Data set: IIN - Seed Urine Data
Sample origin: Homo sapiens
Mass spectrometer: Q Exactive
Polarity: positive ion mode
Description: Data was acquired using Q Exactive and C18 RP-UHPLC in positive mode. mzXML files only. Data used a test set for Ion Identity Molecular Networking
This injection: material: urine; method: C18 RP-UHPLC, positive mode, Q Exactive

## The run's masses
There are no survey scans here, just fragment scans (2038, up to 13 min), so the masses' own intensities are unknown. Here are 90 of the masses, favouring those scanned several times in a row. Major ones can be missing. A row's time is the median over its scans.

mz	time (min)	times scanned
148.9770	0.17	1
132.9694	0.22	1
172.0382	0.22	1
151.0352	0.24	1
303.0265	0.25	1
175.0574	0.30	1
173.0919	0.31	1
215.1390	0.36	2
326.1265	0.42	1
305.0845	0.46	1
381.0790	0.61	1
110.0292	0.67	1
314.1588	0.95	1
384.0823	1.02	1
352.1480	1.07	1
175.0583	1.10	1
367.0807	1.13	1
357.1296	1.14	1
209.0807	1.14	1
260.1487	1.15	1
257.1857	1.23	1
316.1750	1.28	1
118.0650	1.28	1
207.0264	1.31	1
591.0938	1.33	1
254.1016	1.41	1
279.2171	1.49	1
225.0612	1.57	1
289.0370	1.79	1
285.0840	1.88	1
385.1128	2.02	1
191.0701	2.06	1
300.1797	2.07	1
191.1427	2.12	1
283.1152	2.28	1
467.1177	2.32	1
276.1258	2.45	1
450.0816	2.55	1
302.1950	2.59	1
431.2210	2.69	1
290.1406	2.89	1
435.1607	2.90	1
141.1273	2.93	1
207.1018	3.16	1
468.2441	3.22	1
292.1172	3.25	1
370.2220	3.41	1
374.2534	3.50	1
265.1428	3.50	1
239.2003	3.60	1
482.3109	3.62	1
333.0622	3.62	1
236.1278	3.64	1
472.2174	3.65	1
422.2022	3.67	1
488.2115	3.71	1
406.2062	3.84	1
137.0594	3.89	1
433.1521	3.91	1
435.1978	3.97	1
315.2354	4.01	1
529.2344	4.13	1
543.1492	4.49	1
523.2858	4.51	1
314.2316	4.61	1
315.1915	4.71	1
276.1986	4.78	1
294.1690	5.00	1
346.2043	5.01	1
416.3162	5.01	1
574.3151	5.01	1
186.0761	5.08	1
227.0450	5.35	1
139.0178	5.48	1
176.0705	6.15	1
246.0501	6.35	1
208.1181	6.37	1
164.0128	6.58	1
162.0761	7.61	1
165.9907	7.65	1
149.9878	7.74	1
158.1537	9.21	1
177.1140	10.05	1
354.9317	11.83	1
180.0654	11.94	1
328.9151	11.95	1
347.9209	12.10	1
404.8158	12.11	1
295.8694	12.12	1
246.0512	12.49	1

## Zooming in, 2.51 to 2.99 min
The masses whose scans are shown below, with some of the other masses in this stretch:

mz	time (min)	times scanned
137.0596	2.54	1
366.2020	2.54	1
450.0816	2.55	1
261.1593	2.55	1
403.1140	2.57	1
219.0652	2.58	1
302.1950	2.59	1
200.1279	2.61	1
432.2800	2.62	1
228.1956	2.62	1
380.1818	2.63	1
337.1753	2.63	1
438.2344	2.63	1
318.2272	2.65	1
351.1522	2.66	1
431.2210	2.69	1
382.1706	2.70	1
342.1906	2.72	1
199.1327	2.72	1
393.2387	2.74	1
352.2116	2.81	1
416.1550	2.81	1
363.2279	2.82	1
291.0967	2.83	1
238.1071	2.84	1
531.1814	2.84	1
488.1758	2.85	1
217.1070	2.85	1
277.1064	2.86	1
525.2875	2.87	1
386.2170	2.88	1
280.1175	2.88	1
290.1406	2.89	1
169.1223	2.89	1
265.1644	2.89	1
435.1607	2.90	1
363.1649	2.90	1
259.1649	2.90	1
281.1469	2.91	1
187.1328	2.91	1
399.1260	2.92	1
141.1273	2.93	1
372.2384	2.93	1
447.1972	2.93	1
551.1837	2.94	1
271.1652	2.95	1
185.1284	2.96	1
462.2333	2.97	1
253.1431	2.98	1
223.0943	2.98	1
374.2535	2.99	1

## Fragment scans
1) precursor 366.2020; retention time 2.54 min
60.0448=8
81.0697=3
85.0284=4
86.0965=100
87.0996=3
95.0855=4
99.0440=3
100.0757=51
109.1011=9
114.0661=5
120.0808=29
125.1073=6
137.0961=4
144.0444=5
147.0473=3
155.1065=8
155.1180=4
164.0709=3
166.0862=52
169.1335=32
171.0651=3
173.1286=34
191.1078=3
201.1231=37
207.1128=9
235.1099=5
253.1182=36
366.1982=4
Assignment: [M+H]+ of C18H27N3O5; a weak lead is Leu-Ser-Phe, CC(C)CC(N)C(=O)NC(CO)C(=O)NC(Cc1ccccc1)C(=O)O or something close to it. Estimated probability 0.52. Likely class: Polypeptides.
Peaks: m/z 60.0448 C2H6NO+ | m/z 86.0965 C5H12N+ | m/z 95.0855 C7H11+ | m/z 100.0757 C5H10NO+ | m/z 109.1011 C8H13+ | m/z 114.0661 C4H8N3O+ | m/z 120.0808 C8H10N+ | m/z 125.1073 C7H13N2+ | m/z 144.0444 C9H6NO+ | m/z 155.1065 C9H15O2+ | m/z 155.1180 C8H15N2O+ | m/z 166.0862 C9H12NO2+ | m/z 169.1335 C9H17N2O+ | m/z 173.1286 C8H17N2O2+ | m/z 201.1231 C9H17N2O3+ | m/z 207.1128 C11H15N2O2+ | m/z 253.1182 C12H17N2O4+ | m/z 366.1982 C18H28N3O5+ (precursor)
Candidates for C18H27N3O5 [M+H]+, with the chance of each: Leu-Ser-Phe, CC(C)CC(N)C(=O)NC(CO)C(=O)NC(Cc1ccccc1)C(=O)O: 0.32 | Ile-Ser-Phe, CCC(C)C(N)C(=O)NC(CO)C(=O)NC(Cc1ccccc1)C(=O)O: 0.10 | none of these: 0.58

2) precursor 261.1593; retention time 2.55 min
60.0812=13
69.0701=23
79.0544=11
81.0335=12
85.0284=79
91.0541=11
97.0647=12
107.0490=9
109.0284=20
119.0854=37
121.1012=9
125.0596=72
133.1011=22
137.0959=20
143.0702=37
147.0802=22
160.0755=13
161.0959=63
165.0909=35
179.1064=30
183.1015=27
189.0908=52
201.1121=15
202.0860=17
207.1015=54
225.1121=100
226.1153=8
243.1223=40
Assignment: The ion is C15H21N2O2+. A better scan would help confirm this. Estimated probability 0.95.
Peaks: m/z 60.0812 C3H10N+ | m/z 69.0701 C5H9+ | m/z 79.0544 C6H7+ | m/z 81.0335 C5H5O+ | m/z 85.0284 C4H5O2+ | m/z 91.0541 C7H7+ | m/z 97.0647 C6H9O+ | m/z 107.0490 C7H7O+ | m/z 109.0284 C6H5O2+ | m/z 119.0854 C9H11+ | m/z 121.1012 C9H13+ | m/z 125.0596 C7H9O2+ | m/z 133.1011 C10H13+ | m/z 137.0959 C9H13O+ | m/z 147.0802 C10H11O+ | m/z 160.0755 C10H10NO+ | m/z 161.0959 C11H13O+ | m/z 165.0909 C10H13O2+ (loss of C5H8N2) | m/z 179.1064 C11H15O2+ (loss of C4H6N2) | m/z 189.0908 C12H13O2+ (loss of C3H8N2) | m/z 202.0860 C12H12NO2+ (loss of C3H9N)

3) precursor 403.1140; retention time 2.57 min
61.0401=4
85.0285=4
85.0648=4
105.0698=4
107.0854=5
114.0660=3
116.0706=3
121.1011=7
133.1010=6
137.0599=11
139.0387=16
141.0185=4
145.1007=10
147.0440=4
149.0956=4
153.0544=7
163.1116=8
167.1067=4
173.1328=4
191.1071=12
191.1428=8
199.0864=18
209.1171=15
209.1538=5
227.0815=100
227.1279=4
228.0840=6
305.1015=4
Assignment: Precursor loses C6H8O6 to 227.0815. Low-mass fragments fit 163.1116 C11H15O+, 153.0544 C8H9O3+, 145.1007 C11H13+, 139.0387 C7H7O3+, 137.0599 C8H9O2+, 133.1010 C10H13+, 121.1011 C9H13+, 107.0854 C8H11+. Formula candidates: C19H19N2O8+, score 0.44. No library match.

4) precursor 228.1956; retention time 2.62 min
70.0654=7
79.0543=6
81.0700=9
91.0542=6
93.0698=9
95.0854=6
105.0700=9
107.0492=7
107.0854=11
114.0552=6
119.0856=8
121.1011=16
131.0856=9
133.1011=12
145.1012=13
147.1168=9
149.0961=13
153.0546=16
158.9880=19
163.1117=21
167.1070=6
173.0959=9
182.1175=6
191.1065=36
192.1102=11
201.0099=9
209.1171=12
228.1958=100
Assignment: Ion formula probably C13H26NO2+. Some main peaks are unassigned, so the spectrum may be mixed.

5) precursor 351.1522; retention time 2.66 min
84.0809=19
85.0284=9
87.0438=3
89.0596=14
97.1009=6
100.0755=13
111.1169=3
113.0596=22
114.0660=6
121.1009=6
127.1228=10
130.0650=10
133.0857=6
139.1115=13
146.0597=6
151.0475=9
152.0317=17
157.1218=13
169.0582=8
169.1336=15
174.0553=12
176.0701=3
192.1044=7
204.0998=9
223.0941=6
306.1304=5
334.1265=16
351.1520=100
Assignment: Precursor loses NH3 to 334.1265, CH3NO to 306.1304. Low-mass fragments fit 169.1336 C9H17N2O+, 139.1115 C9H15O+, 133.0857 C6H13O3+, 130.0650 C9H8N+, 127.1228 C7H15N2+, 121.1009 C9H13+, 113.0596 C6H9O2+, 111.1169 C8H15+, 100.0755 C5H10NO+, 97.1009 C7H13+, 89.0596 C4H9O2+, 87.0438 C4H7O2+, 85.0284 C4H5O2+, 84.0809 C5H10N+. Commonly read as 133.0857 (polyethylene glycol unit), 130.0650 (indole methylene), 89.0596 (polyethylene glycol unit), though other structures fit. Formula candidates: C15H24N2NaO6+, score 0.44. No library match.

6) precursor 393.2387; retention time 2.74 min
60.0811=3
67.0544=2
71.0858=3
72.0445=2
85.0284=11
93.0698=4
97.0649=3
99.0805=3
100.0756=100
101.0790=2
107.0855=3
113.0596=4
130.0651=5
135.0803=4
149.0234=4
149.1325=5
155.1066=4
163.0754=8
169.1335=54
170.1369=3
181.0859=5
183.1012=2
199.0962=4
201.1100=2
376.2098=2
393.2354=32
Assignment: Ion formula probably C21H33N2O5+. Another ion of the same compound would help confirm this. Estimated probability 0.82.
Peaks: m/z 85.0284 C4H5O2+ | m/z 100.0756 C5H10NO+ | m/z 130.0651 C9H8N+ | m/z 135.0803 C9H11O+ | m/z 149.0234 C8H5O3+ | m/z 149.1325 C11H17+ | m/z 163.0754 C10H11O2+ | m/z 169.1335 C9H17N2O+ | m/z 181.0859 C10H13O3+ | m/z 199.0962 C10H15O4+ | m/z 393.2354 C21H33N2O5+ (precursor)

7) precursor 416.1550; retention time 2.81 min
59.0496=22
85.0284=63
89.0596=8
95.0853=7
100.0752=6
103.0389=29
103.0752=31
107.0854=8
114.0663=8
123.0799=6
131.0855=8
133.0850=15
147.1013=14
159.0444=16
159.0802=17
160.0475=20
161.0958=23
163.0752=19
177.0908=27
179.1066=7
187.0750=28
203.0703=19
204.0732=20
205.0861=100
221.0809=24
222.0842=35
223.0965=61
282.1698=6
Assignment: C18H26NO10+; most likely C18H22O10 as [M+NH4]+. No structure assigned. Estimated probability 0.72.
Peaks: m/z 59.0496 C3H7O+ | m/z 85.0284 C4H5O2+ | m/z 89.0596 C4H9O2+ | m/z 95.0853 C7H11+ | m/z 103.0389 C4H7O3+ | m/z 103.0752 C5H11O2+ | m/z 107.0854 C8H11+ | m/z 123.0799 C8H11O+ | m/z 131.0855 C10H11+ | m/z 133.0850 C6H13O3+ | m/z 147.1013 C7H15O3+ | m/z 159.0444 C10H7O2+ | m/z 159.0802 C11H11O+ | m/z 161.0958 C11H13O+ | m/z 163.0752 C10H11O2+ | m/z 177.0908 C11H13O2+ | m/z 179.1066 C11H15O2+ | m/z 187.0750 C12H11O2+ | m/z 203.0703 C12H11O3+ | m/z 205.0861 C12H13O3+ | m/z 221.0809 C12H13O4+ | m/z 223.0965 C12H15O4+ | m/z 282.1698 C15H24NO4+

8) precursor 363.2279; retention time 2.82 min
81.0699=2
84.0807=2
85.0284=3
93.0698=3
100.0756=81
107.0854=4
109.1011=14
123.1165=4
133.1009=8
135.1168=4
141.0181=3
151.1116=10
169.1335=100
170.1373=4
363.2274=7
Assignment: Formula candidates: C20H31N2O4+, score 0.74. The first would be C20H30N2O4 as [M+H]+. Under C20H31N2O4+: fragment formulas: 169.1335 C9H17N2O+, 151.1116 C10H15O+, 133.1009 C10H13+, 109.1011 C8H13+, 107.0854 C8H11+, 100.0756 C5H10NO+. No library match.

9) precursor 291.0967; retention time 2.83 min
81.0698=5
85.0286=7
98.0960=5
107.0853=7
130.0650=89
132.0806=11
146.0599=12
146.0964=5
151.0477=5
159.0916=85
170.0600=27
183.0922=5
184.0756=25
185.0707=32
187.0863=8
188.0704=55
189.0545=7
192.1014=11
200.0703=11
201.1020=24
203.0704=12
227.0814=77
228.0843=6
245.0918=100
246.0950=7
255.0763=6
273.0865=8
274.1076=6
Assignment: [M+H]+ of C14H14N2O5; best candidate, uncertain: Malonyltryptophan, O=C(O)CC(=O)NC(Cc1c[nH]c2ccccc12)C(=O)O. Estimated probability 0.66.
Peaks: m/z 81.0698 C6H9+ | m/z 85.0286 C4H5O2+ | m/z 107.0853 C8H11+ | m/z 130.0650 C9H8N+ | m/z 132.0806 C9H10N+ | m/z 146.0599 C9H8NO+ | m/z 146.0964 C10H12N+ | m/z 159.0916 C10H11N2+ | m/z 170.0600 C11H8NO+ | m/z 183.0922 C12H11N2+ | m/z 184.0756 C12H10NO+ | m/z 185.0707 C11H9N2O+ | m/z 187.0863 C11H11N2O+ | m/z 188.0704 C11H10NO2+ | m/z 189.0545 C11H9O3+ | m/z 192.1014 C11H14NO2+ (loss of C3HNO3) | m/z 200.0703 C12H10NO2+ (loss of C2H5NO3) | m/z 201.1020 C12H13N2O+ (loss of C2H2O4) | m/z 203.0704 C12H11O3+ (loss of C2H4N2O2) | m/z 227.0814 C13H11N2O2+ (loss of CH2O2 + H2O) | m/z 245.0918 C13H13N2O3+ (loss of CH2O2) | m/z 255.0763 C14H11N2O3+ (loss of 2 H2O) | m/z 273.0865 C14H13N2O4+ (loss of H2O)
Candidates for C14H14N2O5 [M+H]+, with the chance of each: Malonyltryptophan, O=C(O)CC(=O)NC(Cc1c[nH]c2ccccc12)C(=O)O: 0.66 | none of these: 0.34

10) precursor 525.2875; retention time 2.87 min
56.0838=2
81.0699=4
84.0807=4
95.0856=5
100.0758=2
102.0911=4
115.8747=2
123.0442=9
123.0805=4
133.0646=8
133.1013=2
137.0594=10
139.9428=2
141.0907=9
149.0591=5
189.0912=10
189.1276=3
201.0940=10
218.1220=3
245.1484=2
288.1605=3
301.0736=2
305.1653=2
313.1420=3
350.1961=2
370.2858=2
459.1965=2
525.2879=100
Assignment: Low-mass fragments fit 141.0907 C8H13O2+, 133.1013 C10H13+, 123.0805 C8H11O+, 123.0442 C7H7O2+, 102.0911 C5H12NO+, 100.0758 C5H10NO+, 95.0856 C7H11+, 84.0807 C5H10N+, 81.0699 C6H9+. Commonly read as 84.0807 (lysine or pipecolate immonium), though other structures fit. No confident formula. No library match.

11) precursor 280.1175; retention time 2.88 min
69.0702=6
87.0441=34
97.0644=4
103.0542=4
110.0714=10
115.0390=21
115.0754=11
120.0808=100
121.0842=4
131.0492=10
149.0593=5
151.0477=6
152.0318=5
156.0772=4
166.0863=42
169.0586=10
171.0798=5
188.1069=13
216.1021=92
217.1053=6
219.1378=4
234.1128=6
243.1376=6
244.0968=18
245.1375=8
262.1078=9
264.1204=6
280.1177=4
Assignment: [M+H]+ of C14H17NO5; best candidate, uncertain: 5-[[(1S)-1-carboxy-2-phenylethyl]amino]-5-oxopentanoic acid, O=C(O)CCCC(=O)NC(Cc1ccccc1)C(=O)O. Estimated probability 0.60.
Peaks: m/z 69.0702 C5H9+ | m/z 87.0441 C4H7O2+ | m/z 103.0542 C8H7+ | m/z 115.0390 C5H7O3+ | m/z 115.0754 C6H11O2+ | m/z 120.0808 C8H10N+ | m/z 131.0492 C9H7O+ | m/z 149.0593 C9H9O2+ | m/z 166.0863 C9H12NO2+ | m/z 171.0798 C12H11O+ | m/z 188.1069 C12H14NO+ (loss of C2H4O4) | m/z 216.1021 C13H14NO2+ (loss of CH2O2 + H2O) | m/z 234.1128 C13H16NO3+ (loss of CH2O2) | m/z 244.0968 C14H14NO3+ (loss of 2 H2O) | m/z 262.1078 C14H16NO4+ (loss of H2O) | m/z 280.1177 C14H18NO5+ (precursor)
Candidates for C14H17NO5 [M+H]+, with the chance of each: 5-[[(1S)-1-carboxy-2-phenylethyl]amino]-5-oxopentanoic acid, O=C(O)CCCC(=O)NC(Cc1ccccc1)C(=O)O: 0.60 | none of these: 0.40

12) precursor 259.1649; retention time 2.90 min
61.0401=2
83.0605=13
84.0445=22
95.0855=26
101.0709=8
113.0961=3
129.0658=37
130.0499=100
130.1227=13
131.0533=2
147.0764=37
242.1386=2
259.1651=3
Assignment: [M+H]+ of C12H22N2O4; a weak lead is 4-methylhexanoylglutamine, CCC(C)CCC(=O)NC(CCC(N)=O)C(=O)O or something close to it. Estimated probability 0.53.
Peaks: m/z 83.0605 C4H7N2+ | m/z 84.0445 C4H6NO+ | m/z 95.0855 C7H11+ | m/z 101.0709 C4H9N2O+ | m/z 129.0658 C5H9N2O2+ | m/z 130.0499 C5H8NO3+ | m/z 130.1227 C7H16NO+ | m/z 147.0764 C5H11N2O3+ | m/z 259.1651 C12H23N2O4+ (precursor)

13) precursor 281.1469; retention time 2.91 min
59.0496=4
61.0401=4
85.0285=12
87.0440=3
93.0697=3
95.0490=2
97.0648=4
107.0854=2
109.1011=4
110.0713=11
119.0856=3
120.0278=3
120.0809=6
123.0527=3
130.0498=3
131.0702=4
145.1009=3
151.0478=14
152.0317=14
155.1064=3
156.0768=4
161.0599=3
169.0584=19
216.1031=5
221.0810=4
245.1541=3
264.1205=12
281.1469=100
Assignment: Appears at about the same time as scan 12, and together they fit one molecule, C12H22N2O4, as [M+H]+ there and [M+Na]+ here. [M+Na]+ of C12H22N2O4; probably Gln-C7:0, CCCCCCC(=O)NC(CCC(N)=O)C(=O)O or a near isomer. Estimated probability 0.77.
Peaks: m/z 59.0496 C3H7O+ | m/z 85.0285 C4H5O2+ | m/z 87.0440 C4H7O2+ | m/z 93.0697 C7H9+ | m/z 95.0490 C6H7O+ | m/z 97.0648 C6H9O+ | m/z 107.0854 C8H11+ | m/z 109.1011 C8H13+ | m/z 119.0856 C9H11+ | m/z 120.0809 C8H10N+ | m/z 123.0527 C4H8N2NaO+ | m/z 130.0498 C5H8NO3+ | m/z 131.0702 C6H11O3+ | m/z 145.1009 C11H13+ | m/z 151.0478 C5H8N2NaO2+ | m/z 152.0317 C5H7NNaO3+ | m/z 155.1064 C9H15O2+ | m/z 161.0599 C10H9O2+ | m/z 169.0584 C5H10N2NaO3+ | m/z 264.1205 C12H19NNaO4+ (loss of NH3) | m/z 281.1469 C12H22N2NaO4+ (precursor)
Candidates for C12H22N2O4 [M+Na]+, with the chance of each: Gln-C7:0, CCCCCCC(=O)NC(CCC(N)=O)C(=O)O: 0.11 | none of these: 0.89

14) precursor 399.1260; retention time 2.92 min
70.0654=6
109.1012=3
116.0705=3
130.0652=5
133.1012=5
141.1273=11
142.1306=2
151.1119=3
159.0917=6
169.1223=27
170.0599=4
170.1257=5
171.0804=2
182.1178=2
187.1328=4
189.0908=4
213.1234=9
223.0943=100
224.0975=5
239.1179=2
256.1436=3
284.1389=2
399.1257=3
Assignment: C16H24NaO10+; most likely C16H24O10 as [M+Na]+. No structure assigned. Estimated probability 0.81.
Peaks: m/z 133.1012 C10H13+ | m/z 141.1273 C9H17O+ | m/z 169.1223 C10H17O2+ | m/z 187.1328 C10H19O3+ | m/z 223.0943 C10H16NaO4+ | m/z 399.1257 C16H24NaO10+ (precursor)

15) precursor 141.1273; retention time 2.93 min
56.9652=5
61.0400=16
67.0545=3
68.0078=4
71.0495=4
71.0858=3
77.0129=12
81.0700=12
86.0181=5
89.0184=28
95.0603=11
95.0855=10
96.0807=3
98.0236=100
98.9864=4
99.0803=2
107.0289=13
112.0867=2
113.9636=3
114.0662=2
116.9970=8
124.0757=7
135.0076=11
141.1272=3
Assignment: C9H17O+; most likely C9H16O as [M+H]+. No structure assigned. Some main peaks are unassigned, so the spectrum may be mixed.

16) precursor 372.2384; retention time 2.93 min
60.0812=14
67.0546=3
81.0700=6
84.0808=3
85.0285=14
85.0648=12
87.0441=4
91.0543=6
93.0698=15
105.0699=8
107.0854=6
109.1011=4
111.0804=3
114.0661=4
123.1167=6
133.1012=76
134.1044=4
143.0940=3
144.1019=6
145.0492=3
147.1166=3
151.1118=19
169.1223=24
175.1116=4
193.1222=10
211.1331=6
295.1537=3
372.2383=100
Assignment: Ion formula probably C19H34NO6+. A better scan would help confirm this. Estimated probability 0.58.
Peaks: m/z 60.0812 C3H10N+ | m/z 67.0546 C5H7+ | m/z 81.0700 C6H9+ | m/z 85.0285 C4H5O2+ | m/z 85.0648 C5H9O+ | m/z 87.0441 C4H7O2+ | m/z 91.0543 C7H7+ | m/z 93.0698 C7H9+ | m/z 105.0699 C8H9+ | m/z 107.0854 C8H11+ | m/z 109.1011 C8H13+ | m/z 123.1167 C9H15+ | m/z 133.1012 C10H13+ | m/z 144.1019 C7H14NO2+ | m/z 151.1118 C10H15O+ | m/z 169.1223 C10H17O2+ | m/z 175.1116 C12H15O+ | m/z 193.1222 C12H17O2+ | m/z 211.1331 C12H19O3+ | m/z 372.2383 C19H34NO6+ (precursor)

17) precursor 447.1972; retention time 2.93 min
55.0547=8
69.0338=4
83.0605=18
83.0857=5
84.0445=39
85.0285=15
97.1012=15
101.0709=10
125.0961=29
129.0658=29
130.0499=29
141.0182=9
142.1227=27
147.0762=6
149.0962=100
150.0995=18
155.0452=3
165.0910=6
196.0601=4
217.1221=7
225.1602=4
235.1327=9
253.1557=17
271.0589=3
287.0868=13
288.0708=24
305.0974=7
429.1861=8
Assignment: Ion formula probably C19H31N2O10+. Estimated probability 0.77.
Peaks: m/z 55.0547 C4H7+ | m/z 69.0338 C4H5O+ | m/z 83.0605 C4H7N2+ | m/z 83.0857 C6H11+ | m/z 84.0445 C4H6NO+ | m/z 85.0285 C4H5O2+ | m/z 97.1012 C7H13+ | m/z 101.0709 C4H9N2O+ | m/z 125.0961 C8H13O+ | m/z 129.0658 C5H9N2O2+ | m/z 130.0499 C5H8NO3+ | m/z 141.0182 C6H5O4+ | m/z 142.1227 C8H16NO+ | m/z 147.0762 C5H11N2O3+ | m/z 149.0962 C10H13O+ | m/z 165.0910 C10H13O2+ | m/z 196.0601 C9H10NO4+ | m/z 217.1221 C14H17O2+ | m/z 225.1602 C12H21N2O2+ | m/z 235.1327 C14H19O3+ | m/z 253.1557 C13H21N2O3+ | m/z 287.0868 C11H15N2O7+ | m/z 288.0708 C11H14NO8+ | m/z 305.0974 C11H17N2O8+ | m/z 429.1861 C19H29N2O9+ (loss of H2O)

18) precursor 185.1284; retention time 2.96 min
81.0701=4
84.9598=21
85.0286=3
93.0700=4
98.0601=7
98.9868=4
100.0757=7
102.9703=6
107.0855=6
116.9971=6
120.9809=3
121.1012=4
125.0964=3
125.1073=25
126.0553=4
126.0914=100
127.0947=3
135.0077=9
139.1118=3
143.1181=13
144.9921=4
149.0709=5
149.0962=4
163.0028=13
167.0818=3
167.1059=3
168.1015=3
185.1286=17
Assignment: C9H17N2O2+; most likely C9H16N2O2 as [M+H]+. No structure assigned. Estimated probability 0.75.
Peaks: m/z 81.0701 C6H9+ | m/z 93.0700 C7H9+ (loss of C2H8N2O2) | m/z 98.0601 C5H8NO+ (loss of C4H9NO) | m/z 100.0757 C5H10NO+ (loss of C4H7NO) | m/z 107.0855 C8H11+ (loss of CH6N2O2) | m/z 125.1073 C7H13N2+ (loss of C2H4O2) | m/z 126.0553 C6H8NO2+ (loss of C3H9N) | m/z 126.0914 C7H12NO+ (loss of C2H5NO) | m/z 143.1181 C7H15N2O+ (loss of C2H2O) | m/z 185.1286 C9H17N2O2+ (precursor)
Candidates for C9H16N2O2 [M+H]+, with the chance of each: N-[3-(2-oxopyrrolidin-1-yl)propyl]acetamide, CC(=O)NCCCN1CCCC1=O: 0.46 | none of these: 0.54

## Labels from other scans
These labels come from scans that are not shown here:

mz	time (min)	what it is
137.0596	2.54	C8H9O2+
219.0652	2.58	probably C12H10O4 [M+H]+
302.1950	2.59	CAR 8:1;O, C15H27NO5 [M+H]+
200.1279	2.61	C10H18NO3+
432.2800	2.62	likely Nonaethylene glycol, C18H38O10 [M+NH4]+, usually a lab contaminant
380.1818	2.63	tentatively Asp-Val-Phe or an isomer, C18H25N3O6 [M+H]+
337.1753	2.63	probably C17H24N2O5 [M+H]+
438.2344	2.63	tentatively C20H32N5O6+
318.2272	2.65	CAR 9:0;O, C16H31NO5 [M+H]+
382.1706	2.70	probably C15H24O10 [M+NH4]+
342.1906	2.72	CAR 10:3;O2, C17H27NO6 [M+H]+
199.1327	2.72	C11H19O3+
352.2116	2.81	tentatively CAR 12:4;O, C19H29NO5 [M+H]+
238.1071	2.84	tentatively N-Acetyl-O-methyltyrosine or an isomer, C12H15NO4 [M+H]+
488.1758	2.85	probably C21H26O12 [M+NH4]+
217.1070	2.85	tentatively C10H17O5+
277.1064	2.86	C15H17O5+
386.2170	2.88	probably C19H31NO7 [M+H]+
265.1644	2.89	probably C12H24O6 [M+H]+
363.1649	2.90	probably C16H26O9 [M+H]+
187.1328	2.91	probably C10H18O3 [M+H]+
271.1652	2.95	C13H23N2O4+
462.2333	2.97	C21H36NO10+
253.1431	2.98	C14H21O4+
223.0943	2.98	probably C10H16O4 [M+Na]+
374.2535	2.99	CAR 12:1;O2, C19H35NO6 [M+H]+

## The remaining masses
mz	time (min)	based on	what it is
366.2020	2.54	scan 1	tentatively Leu-Ser-Phe or an isomer, C18H27N3O5 [M+H]+
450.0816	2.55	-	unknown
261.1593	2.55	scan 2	probably C15H21N2O2+
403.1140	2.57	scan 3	unknown
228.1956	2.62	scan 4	tentatively C13H26NO2+ (the spectrum may be mixed)
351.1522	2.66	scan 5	unknown
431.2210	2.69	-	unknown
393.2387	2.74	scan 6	tentatively C21H33N2O5+
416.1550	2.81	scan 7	probably C18H22O10 [M+NH4]+
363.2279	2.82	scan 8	unknown
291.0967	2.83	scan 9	tentatively Malonyltryptophan, C14H14N2O5 [M+H]+
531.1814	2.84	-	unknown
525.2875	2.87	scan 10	unknown
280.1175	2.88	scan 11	tentatively 5-[[(1S)-1-carboxy-2-phenylethyl]amino]-5-oxopentanoic acid, C14H17NO5 [M+H]+
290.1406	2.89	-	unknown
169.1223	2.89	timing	probably [M+H-H2O]+ of the molecule that gives 187.1328 (C10H18O3)
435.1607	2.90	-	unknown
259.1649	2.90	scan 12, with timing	tentatively 4-methylhexanoylglutamine or an isomer, C12H22N2O4 [M+H]+, though it may just be [M+H]+ of the molecule that gives 281.1469 (likely Gln-C7:0 or an isomer)
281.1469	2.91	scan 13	likely Gln-C7:0 or an isomer, C12H22N2O4 [M+Na]+
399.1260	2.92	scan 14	probably C16H24O10 [M+Na]+
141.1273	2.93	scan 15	probably C9H16O [M+H]+ (the spectrum may be mixed)
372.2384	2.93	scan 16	tentatively C19H34NO6+
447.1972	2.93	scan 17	tentatively C19H31N2O10+
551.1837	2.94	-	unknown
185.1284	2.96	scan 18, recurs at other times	probably C9H16N2O2 [M+H]+ (perhaps background, or a peak's tail)

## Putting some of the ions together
- At 2.91 min, 2 masses probably come from one molecule, C10H18O3: 187.1328 [M+H]+ and 169.1223 [M+H-H2O]+.